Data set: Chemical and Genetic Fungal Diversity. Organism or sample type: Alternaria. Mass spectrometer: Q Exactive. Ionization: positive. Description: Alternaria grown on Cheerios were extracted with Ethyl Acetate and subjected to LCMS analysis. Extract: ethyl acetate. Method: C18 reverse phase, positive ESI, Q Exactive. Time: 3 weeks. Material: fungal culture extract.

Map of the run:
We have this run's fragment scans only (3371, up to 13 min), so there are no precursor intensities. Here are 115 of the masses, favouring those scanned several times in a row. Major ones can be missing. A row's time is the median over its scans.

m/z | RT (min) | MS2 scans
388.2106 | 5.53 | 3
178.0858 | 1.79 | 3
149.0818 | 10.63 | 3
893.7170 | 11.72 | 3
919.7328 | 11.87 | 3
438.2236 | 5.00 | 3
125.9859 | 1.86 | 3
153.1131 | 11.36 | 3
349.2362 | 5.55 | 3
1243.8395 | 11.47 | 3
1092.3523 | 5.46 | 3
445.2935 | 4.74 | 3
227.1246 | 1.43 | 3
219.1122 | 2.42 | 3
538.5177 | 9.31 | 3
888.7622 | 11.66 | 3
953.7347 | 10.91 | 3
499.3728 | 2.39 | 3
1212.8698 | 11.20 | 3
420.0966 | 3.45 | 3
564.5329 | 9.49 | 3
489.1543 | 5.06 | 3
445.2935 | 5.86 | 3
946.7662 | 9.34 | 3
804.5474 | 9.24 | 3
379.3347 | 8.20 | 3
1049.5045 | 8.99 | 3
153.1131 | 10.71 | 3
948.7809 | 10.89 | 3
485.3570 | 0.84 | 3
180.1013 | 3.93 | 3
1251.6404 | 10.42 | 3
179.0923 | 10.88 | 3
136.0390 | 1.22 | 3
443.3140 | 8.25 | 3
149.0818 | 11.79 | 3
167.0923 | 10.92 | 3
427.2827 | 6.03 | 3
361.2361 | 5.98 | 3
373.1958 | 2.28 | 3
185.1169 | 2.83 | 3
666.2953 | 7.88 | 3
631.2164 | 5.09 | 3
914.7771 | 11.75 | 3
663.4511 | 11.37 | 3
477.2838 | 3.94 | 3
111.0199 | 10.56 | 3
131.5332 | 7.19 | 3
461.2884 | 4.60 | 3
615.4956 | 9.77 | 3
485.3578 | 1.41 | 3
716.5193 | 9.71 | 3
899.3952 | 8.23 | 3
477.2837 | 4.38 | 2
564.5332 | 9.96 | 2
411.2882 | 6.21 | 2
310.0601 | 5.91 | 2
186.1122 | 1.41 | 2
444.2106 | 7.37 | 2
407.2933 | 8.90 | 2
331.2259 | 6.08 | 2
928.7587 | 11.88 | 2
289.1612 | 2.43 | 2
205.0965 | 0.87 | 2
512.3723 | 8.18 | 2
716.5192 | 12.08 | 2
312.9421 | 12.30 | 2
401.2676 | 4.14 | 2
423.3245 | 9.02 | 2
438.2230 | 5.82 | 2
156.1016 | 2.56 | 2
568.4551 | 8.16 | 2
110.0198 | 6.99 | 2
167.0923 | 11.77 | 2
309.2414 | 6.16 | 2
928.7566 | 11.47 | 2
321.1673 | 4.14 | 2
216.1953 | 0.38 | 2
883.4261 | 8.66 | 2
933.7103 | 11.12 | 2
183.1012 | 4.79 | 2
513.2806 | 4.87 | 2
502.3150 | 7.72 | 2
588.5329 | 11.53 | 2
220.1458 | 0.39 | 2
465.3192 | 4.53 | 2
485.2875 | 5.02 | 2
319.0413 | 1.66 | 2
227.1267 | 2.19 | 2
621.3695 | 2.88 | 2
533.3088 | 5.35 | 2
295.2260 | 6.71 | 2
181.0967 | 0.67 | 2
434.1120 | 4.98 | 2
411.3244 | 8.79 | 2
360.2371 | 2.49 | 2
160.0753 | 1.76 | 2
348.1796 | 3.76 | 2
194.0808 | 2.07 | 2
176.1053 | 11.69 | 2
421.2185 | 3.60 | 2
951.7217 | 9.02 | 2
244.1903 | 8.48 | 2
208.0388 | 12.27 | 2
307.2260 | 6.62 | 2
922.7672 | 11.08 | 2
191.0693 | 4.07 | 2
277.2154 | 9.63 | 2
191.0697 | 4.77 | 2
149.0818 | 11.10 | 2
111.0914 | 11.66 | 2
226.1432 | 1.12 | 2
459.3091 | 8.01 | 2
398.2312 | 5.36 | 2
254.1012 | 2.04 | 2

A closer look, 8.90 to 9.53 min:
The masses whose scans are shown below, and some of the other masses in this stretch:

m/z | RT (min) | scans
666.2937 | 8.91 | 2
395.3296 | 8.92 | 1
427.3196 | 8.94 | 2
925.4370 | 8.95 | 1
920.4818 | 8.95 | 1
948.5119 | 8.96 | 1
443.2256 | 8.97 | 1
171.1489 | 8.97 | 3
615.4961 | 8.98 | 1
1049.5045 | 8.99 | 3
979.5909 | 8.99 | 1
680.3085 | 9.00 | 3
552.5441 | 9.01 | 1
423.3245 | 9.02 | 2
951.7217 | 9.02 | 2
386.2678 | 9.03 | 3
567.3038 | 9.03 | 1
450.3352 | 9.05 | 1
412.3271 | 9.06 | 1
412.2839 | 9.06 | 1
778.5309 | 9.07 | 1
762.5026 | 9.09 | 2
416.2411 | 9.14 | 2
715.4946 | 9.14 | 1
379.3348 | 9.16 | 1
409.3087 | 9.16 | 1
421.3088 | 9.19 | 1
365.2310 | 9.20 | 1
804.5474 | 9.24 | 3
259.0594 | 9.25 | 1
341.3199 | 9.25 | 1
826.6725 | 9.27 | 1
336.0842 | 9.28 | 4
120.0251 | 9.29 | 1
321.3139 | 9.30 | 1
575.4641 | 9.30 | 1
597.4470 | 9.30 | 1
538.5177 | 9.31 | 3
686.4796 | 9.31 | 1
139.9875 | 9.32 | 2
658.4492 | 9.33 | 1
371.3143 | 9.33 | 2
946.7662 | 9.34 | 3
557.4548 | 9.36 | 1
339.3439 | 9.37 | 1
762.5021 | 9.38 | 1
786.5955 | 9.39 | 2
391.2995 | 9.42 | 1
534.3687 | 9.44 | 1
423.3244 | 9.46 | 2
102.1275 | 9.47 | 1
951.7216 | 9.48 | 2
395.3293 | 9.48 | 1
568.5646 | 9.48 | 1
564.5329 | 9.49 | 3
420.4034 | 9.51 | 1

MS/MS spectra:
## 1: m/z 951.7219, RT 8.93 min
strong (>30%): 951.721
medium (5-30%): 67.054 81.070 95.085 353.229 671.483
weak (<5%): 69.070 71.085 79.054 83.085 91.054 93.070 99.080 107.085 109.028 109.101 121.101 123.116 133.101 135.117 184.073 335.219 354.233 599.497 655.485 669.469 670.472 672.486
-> Tentative composition C57H100NaO9+.
Assigned peaks: 951.721 C57H100NaO9+ precursor | 671.483 C39H68NaO7+ | 353.229 C18H34NaO5+ | 335.219 C18H32NaO4+ | 135.117 C10H15+ | 133.101 C10H13+ | 123.116 C9H15+ | 121.101 C9H13+ | 109.101 C8H13+ | 109.028 C6H5O2+ | 107.085 C8H11+ | 99.080 C6H11O+ | 95.085 C7H11+ | 93.070 C7H9+ | 91.054 C7H7+ | 83.085 C6H11+ | 81.070 C6H9+ | 79.054 C6H7+ | 71.085 C5H11+ | 69.070 C5H9+ | 67.054 C5H7+

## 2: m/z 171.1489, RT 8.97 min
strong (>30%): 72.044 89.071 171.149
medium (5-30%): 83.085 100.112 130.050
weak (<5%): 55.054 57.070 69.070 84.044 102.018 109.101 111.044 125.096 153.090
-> [M+H]+ of C9H18N2O; best candidate, uncertain: 3-Cyclohexyl-1,1-dimethylurea, CN(C)C(=O)NC1CCCCC1.
Assigned peaks: 171.149 C9H19N2O+ precursor | 109.101 C8H13+ loss of CH6N2O | 100.112 C6H14N+ loss of C3H5NO | 89.071 C3H9N2O+ loss of C6H10 | 84.044 C4H6NO+ loss of C5H13N | 83.085 C6H11+ loss of C3H8N2O | 72.044 C3H6NO+ loss of C6H13N | 55.054 C4H7+
Chance of each structure for C9H18N2O [M+H]+: 0.64 3-Cyclohexyl-1,1-dimethylurea, CN(C)C(=O)NC1CCCCC1 | 0.36 not listed

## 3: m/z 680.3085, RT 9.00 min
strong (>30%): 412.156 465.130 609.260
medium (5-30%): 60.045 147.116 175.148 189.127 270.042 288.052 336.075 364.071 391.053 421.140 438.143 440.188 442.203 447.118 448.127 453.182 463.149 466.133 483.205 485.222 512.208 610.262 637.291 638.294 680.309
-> Fragments with one fitting formula: 147.116 C11H15+, 60.045 C2H6NO+.

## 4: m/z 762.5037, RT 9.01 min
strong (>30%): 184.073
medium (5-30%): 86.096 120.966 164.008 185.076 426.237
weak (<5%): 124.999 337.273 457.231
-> Tentative composition C41H74NNaO8P+. This scan alone may not settle the call.
Assigned peaks: 457.231 C21H39NaO7P+ | 426.237 C20H38NNaO5P+ | 164.008 C2H8NNaO4P+ | 86.096 C5H12N+

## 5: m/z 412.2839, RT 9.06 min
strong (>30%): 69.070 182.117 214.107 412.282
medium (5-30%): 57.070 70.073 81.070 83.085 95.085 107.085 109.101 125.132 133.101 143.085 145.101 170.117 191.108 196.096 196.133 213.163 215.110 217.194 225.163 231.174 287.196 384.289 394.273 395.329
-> C26H38NO3+; most likely C26H37NO3 as [M+H]+. No structure assigned.
Assigned peaks: 412.282 C26H38NO3+ precursor | 394.273 C26H36NO2+ loss of H2O | 384.289 C25H38NO2+ loss of CO | 231.174 C16H23O+ | 225.163 C17H21+ | 217.194 C16H25+ | 213.163 C16H21+ | 196.133 C11H18NO2+ | 196.096 C10H14NO3+ | 182.117 C10H16NO2+ | 170.117 C9H16NO2+ | 145.101 C11H13+ | 143.085 C11H11+ | 133.101 C10H13+ | 125.132 C9H17+ | 109.101 C8H13+ | 107.085 C8H11+ | 95.085 C7H11+ | 83.085 C6H11+ | 81.070 C6H9+ | 69.070 C5H9+ | 57.070 C4H9+

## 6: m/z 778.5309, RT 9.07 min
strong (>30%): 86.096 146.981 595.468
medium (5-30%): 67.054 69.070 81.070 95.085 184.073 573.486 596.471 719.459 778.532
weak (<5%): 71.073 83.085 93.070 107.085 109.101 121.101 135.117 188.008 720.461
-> C42H78NNaO8P+; most likely C42H78NO8P as [M+Na]+. No structure assigned. Class: Glycerophospholipids.
Assigned peaks: 778.532 C42H78NNaO8P+ precursor | 719.459 C39H69NaO8P+ loss of C3H9N | 188.008 C4H8NNaO4P+ | 146.981 C2H5NaO4P+ | 121.101 C9H13+ | 109.101 C8H13+ | 95.085 C7H11+ | 93.070 C7H9+ | 86.096 C5H12N+ | 81.070 C6H9+ | 69.070 C5H9+ | 67.054 C5H7+

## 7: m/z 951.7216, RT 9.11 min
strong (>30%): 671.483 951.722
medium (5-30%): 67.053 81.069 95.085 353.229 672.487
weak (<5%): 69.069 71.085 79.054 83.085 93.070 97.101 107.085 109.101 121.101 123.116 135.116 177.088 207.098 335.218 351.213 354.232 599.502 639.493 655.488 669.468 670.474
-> Tentative composition C57H100NaO9+.
Assigned peaks: 951.722 C57H100NaO9+ precursor | 671.483 C39H68NaO7+ | 669.468 C39H66NaO7+ | 655.488 C39H68NaO6+ | 639.493 C39H68NaO5+ | 599.502 C39H67O4+ | 353.229 C18H34NaO5+ | 351.213 C18H32NaO5+ | 335.218 C18H32NaO4+ | 207.098 C10H16NaO3+ | 177.088 C9H14NaO2+ | 135.116 C10H15+ | 123.116 C9H15+ | 121.101 C9H13+ | 109.101 C8H13+ | 107.085 C8H11+ | 97.101 C7H13+ | 95.085 C7H11+ | 93.070 C7H9+ | 83.085 C6H11+ | 81.069 C6H9+ | 79.054 C6H7+ | 71.085 C5H11+ | 69.069 C5H9+ | 67.053 C5H7+

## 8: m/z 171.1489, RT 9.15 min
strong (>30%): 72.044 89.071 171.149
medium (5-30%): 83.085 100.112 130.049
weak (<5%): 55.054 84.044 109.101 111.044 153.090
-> [M+H]+ of C9H18N2O; best candidate, uncertain: 3-Cyclohexyl-1,1-dimethylurea, CN(C)C(=O)NC1CCCCC1.
Assigned peaks: 171.149 C9H19N2O+ precursor | 100.112 C6H14N+ loss of C3H5NO | 89.071 C3H9N2O+ loss of C6H10 | 84.044 C4H6NO+ loss of C5H13N | 83.085 C6H11+ loss of C3H8N2O | 72.044 C3H6NO+ loss of C6H13N | 55.054 C4H7+
Chance of each structure for C9H18N2O [M+H]+: 0.64 3-Cyclohexyl-1,1-dimethylurea, CN(C)C(=O)NC1CCCCC1 | 0.36 not listed

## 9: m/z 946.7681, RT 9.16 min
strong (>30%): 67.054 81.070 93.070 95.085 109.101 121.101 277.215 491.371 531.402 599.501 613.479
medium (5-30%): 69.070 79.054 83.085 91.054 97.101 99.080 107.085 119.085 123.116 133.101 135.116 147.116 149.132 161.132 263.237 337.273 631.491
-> Tentative composition C57H104NO9+.
Assigned peaks: 631.491 C39H67O6+ | 599.501 C39H67O4+ | 531.402 C33H55O5+ | 491.371 C30H51O5+ | 337.273 C21H37O3+ | 277.215 C18H29O2+ | 263.237 C18H31O+ | 161.132 C12H17+ | 149.132 C11H17+ | 147.116 C11H15+ | 135.116 C10H15+ | 133.101 C10H13+ | 123.116 C9H15+ | 121.101 C9H13+ | 119.085 C9H11+ | 109.101 C8H13+ | 107.085 C8H11+ | 99.080 C6H11O+ | 97.101 C7H13+ | 95.085 C7H11+ | 93.070 C7H9+ | 91.054 C7H7+ | 83.085 C6H11+ | 81.070 C6H9+ | 79.054 C6H7+ | 69.070 C5H9+ | 67.054 C5H7+

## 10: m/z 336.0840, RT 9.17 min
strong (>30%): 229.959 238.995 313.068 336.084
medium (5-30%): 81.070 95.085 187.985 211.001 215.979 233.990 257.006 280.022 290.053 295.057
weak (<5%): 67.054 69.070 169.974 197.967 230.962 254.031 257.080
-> Fragments with one fitting formula: 95.085 C7H11+, 81.070 C6H9+.

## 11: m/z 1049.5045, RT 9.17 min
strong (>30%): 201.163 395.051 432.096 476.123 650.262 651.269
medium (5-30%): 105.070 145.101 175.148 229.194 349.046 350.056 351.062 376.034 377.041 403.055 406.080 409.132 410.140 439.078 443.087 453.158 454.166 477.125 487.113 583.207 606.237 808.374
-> Fragments with one fitting formula: 145.101 C11H13+, 105.070 C8H9+.

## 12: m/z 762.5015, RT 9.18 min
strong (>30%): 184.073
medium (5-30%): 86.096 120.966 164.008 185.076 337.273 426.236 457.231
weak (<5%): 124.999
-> Tentative composition C41H74NNaO8P+. Class: Glycerophospholipids. This scan alone may not settle the call.
Assigned peaks: 457.231 C21H39NaO7P+ | 426.236 C20H38NNaO5P+ | 337.273 C21H37O3+ | 164.008 C2H8NNaO4P+ | 86.096 C5H12N+

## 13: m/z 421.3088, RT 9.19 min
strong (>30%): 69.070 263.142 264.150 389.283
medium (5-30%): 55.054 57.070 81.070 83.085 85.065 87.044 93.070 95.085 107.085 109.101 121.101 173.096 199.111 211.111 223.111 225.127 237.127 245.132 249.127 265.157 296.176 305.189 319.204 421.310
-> Tentative composition C29H41O2+.
Assigned peaks: 421.310 C29H41O2+ precursor | 389.283 C28H37O+ loss of CH4O | 305.189 C22H25O+ | 265.157 C19H21O+ | 264.150 C19H20O+• | 263.142 C19H19O+ | 249.127 C18H17O+ | 237.127 C17H17O+ | 225.127 C16H17O+ | 223.111 C16H15O+ | 211.111 C15H15O+ | 199.111 C14H15O+ | 173.096 C12H13O+ | 121.101 C9H13+ | 109.101 C8H13+ | 107.085 C8H11+ | 95.085 C7H11+ | 93.070 C7H9+ | 87.044 C4H7O2+ | 85.065 C5H9O+ | 83.085 C6H11+ | 81.070 C6H9+ | 69.070 C5H9+ | 57.070 C4H9+ | 55.054 C4H7+

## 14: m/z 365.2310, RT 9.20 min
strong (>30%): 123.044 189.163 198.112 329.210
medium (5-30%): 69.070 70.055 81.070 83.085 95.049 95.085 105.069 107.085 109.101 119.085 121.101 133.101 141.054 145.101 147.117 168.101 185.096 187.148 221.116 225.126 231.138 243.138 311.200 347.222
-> C21H33O5+; most likely C21H32O5 as [M+H]+. No structure assigned.
Assigned peaks: 347.222 C21H31O4+ loss of H2O | 329.210 C21H29O3+ loss of 2 H2O | 311.200 C21H27O2+ loss of 3 H2O | 231.138 C15H19O2+ | 221.116 C13H17O3+ | 189.163 C14H21+ | 187.148 C14H19+ | 185.096 C13H13O+ | 147.117 C11H15+ | 145.101 C11H13+ | 141.054 C7H9O3+ | 133.101 C10H13+ | 123.044 C7H7O2+ | 121.101 C9H13+ | 119.085 C9H11+ | 109.101 C8H13+ | 107.085 C8H11+ | 105.069 C8H9+ | 95.085 C7H11+ | 95.049 C6H7O+ | 83.085 C6H11+ | 81.070 C6H9+ | 69.070 C5H9+

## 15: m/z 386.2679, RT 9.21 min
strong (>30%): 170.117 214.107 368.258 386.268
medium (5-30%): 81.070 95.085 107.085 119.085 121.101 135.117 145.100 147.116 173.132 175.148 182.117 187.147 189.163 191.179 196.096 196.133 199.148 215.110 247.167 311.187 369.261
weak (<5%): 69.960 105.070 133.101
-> C24H36NO3+; most likely C24H35NO3 as [M+H]+. No structure assigned.
Assigned peaks: 386.268 C24H36NO3+ precursor | 368.258 C24H34NO2+ loss of H2O | 199.148 C15H19+ | 196.133 C11H18NO2+ | 196.096 C10H14NO3+ | 191.179 C14H23+ | 189.163 C14H21+ | 187.147 C14H19+ | 182.117 C10H16NO2+ | 175.148 C13H19+ | 173.132 C13H17+ | 170.117 C9H16NO2+ | 147.116 C11H15+ | 145.100 C11H13+ | 135.117 C10H15+ | 133.101 C10H13+ | 121.101 C9H13+ | 119.085 C9H11+ | 107.085 C8H11+ | 105.070 C8H9+ | 95.085 C7H11+ | 81.070 C6H9+

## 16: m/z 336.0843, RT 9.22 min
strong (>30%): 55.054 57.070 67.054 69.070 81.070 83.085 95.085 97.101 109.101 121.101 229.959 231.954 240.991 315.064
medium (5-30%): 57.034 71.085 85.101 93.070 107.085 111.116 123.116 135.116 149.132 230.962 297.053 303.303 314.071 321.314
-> Fragments with one fitting formula: 135.116 C10H15+, 123.116 C9H15+, 121.101 C9H13+, 111.116 C8H15+, 109.101 C8H13+, 107.085 C8H11+, 97.101 C7H13+, 95.085 C7H11+, 93.070 C7H9+, 85.101 C6H13+, 83.085 C6H11+, 81.070 C6H9+, 71.085 C5H11+, 69.070 C5H9+, 67.054 C5H7+, 57.070 C4H9+, 57.034 C3H5O+, 55.054 C4H7+.

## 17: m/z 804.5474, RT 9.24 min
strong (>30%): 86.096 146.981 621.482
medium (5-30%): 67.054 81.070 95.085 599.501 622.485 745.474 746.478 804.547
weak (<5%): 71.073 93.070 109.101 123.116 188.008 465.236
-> Tentatively the lipid PC 36:4 (C44H80NO8P, [M+Na]+).
Assigned peaks: 804.547 C44H80NNaO8P+ precursor | 745.474 C41H71NaO8P+ loss of C3H9N | 599.501 C39H67O4+ | 146.981 C2H5NaO4P+ | 109.101 C8H13+ | 95.085 C7H11+ | 86.096 C5H12N+ | 81.070 C6H9+ | 67.054 C5H7+

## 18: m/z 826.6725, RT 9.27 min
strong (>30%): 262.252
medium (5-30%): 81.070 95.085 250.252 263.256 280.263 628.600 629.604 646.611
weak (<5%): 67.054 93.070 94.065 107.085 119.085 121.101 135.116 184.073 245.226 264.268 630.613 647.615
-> C48H92NO9+; most likely C48H91NO9 as [M+H]+. No structure assigned.
Assigned peaks: 646.611 C42H80NO3+ | 628.600 C42H78NO2+ | 280.263 C18H34NO+ | 262.252 C18H32N+ | 250.252 C17H32N+ | 95.085 C7H11+ | 94.065 C6H8N+ | 93.070 C7H9+ | 81.070 C6H9+

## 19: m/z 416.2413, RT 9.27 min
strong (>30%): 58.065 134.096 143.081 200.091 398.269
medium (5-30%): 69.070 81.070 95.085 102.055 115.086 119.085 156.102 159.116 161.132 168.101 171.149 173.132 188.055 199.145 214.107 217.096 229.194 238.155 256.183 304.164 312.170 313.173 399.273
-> C24H34NO5+; most likely C24H33NO5 as [M+H]+. No structure assigned. This scan alone may not settle the call.
Assigned peaks: 229.194 C17H25+ | 214.107 C10H16NO4+ | 200.091 C9H14NO4+ | 188.055 C7H10NO5+ | 173.132 C13H17+ | 168.101 C9H14NO2+ | 161.132 C12H17+ | 159.116 C12H15+ | 156.102 C8H14NO2+ | 134.096 C9H12N+ | 119.085 C9H11+ | 102.055 C4H8NO2+ | 95.085 C7H11+ | 81.070 C6H9+ | 69.070 C5H9+ | 58.065 C3H8N+

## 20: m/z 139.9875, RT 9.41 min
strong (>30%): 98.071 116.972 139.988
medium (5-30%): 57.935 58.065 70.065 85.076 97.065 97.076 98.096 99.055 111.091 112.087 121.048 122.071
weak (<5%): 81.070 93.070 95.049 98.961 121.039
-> Unassigned.

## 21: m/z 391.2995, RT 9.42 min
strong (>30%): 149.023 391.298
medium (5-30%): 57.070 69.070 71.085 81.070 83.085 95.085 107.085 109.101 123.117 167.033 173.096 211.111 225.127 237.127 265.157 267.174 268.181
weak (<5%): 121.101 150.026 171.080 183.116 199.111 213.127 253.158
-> Fragments with one fitting formula: 123.117 C9H15+, 109.101 C8H13+, 107.085 C8H11+, 95.085 C7H11+, 83.085 C6H11+, 81.070 C6H9+, 71.085 C5H11+, 69.070 C5H9+, 57.070 C4H9+.

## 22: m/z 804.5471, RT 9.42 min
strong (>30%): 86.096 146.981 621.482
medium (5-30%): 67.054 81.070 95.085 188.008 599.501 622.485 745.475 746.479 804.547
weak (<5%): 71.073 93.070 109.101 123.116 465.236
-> Tentatively the lipid PC 36:4 (C44H80NO8P, [M+Na]+).
Assigned peaks: 804.547 C44H80NNaO8P+ precursor | 745.475 C41H71NaO8P+ loss of C3H9N | 188.008 C4H8NNaO4P+ | 146.981 C2H5NaO4P+ | 109.101 C8H13+ | 95.085 C7H11+ | 86.096 C5H12N+ | 81.070 C6H9+ | 67.054 C5H7+

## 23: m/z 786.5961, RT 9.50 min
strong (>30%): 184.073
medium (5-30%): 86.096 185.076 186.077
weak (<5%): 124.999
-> [M+H]+ of PC 36:2, C44H84NO8P (rule-based lipid annotation).
Assigned peaks: 184.073 C5H15NO4P+ | 124.999 C2H6O4P+ | 86.096 C5H12N+

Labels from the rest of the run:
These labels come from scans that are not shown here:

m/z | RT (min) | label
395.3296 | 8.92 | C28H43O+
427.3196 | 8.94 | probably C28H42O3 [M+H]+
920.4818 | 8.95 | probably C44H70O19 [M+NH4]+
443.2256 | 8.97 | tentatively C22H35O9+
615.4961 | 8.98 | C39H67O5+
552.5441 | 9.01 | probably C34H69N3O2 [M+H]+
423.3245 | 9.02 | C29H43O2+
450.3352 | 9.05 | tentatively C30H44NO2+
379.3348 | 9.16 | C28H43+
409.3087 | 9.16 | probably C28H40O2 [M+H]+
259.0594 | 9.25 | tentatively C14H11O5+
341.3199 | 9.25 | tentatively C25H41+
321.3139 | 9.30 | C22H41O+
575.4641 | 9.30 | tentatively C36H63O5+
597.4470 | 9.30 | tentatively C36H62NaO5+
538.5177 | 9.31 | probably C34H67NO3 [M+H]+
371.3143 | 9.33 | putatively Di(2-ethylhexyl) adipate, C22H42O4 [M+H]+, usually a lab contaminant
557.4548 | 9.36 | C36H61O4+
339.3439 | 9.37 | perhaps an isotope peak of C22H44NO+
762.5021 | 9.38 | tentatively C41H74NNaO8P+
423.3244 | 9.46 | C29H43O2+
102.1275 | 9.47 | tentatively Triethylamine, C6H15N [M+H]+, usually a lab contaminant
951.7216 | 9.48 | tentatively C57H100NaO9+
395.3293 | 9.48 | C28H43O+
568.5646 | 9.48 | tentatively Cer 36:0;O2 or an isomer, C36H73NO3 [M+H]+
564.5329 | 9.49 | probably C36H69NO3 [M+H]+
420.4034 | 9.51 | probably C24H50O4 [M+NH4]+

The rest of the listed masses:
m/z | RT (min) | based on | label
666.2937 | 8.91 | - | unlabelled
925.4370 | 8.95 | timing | probably [M+Na]+ of the molecule that gives 920.4818 (C44H70O19)
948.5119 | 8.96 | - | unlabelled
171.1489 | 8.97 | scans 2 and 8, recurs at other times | tentatively 3-Cyclohexyl-1,1-dimethylurea, C9H18N2O [M+H]+ (perhaps background, or a peak's tail)
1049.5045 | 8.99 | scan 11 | unlabelled
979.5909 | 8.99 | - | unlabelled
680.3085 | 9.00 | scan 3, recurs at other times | unlabelled (perhaps background, or a peak's tail)
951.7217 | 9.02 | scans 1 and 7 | tentatively C57H100NaO9+
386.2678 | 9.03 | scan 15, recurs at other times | probably C24H35NO3 [M+H]+ (perhaps background, or a peak's tail)
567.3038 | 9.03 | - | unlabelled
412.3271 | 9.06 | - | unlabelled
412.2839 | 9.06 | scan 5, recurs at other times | probably C26H37NO3 [M+H]+ (perhaps background, or a peak's tail)
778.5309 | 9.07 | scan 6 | probably C42H78NO8P [M+Na]+
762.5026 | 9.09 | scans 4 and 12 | tentatively C41H74NNaO8P+
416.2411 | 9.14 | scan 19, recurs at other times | probably C24H33NO5 [M+H]+ (perhaps background, or a peak's tail)
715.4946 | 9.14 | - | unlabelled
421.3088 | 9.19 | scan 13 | tentatively C29H41O2+
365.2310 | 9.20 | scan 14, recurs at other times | probably C21H32O5 [M+H]+ (perhaps background, or a peak's tail)
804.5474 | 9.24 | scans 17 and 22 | tentatively PC 36:4, C44H80NO8P [M+Na]+
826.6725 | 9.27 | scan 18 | probably C48H91NO9 [M+H]+
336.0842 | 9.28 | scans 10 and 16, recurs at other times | unlabelled (perhaps background, or a peak's tail)
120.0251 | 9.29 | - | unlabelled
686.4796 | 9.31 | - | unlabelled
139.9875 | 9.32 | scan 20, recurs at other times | unlabelled (perhaps background, or a peak's tail)
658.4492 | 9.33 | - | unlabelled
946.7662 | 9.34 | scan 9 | tentatively C57H104NO9+
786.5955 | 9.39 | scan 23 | PC 36:2, C44H84NO8P [M+H]+
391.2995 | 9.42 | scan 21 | unlabelled
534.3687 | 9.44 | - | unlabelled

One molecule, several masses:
- At 8.95 min, 2 masses probably come from one molecule, C44H70O19: 920.4818 [M+NH4]+ and 925.4370 [M+Na]+.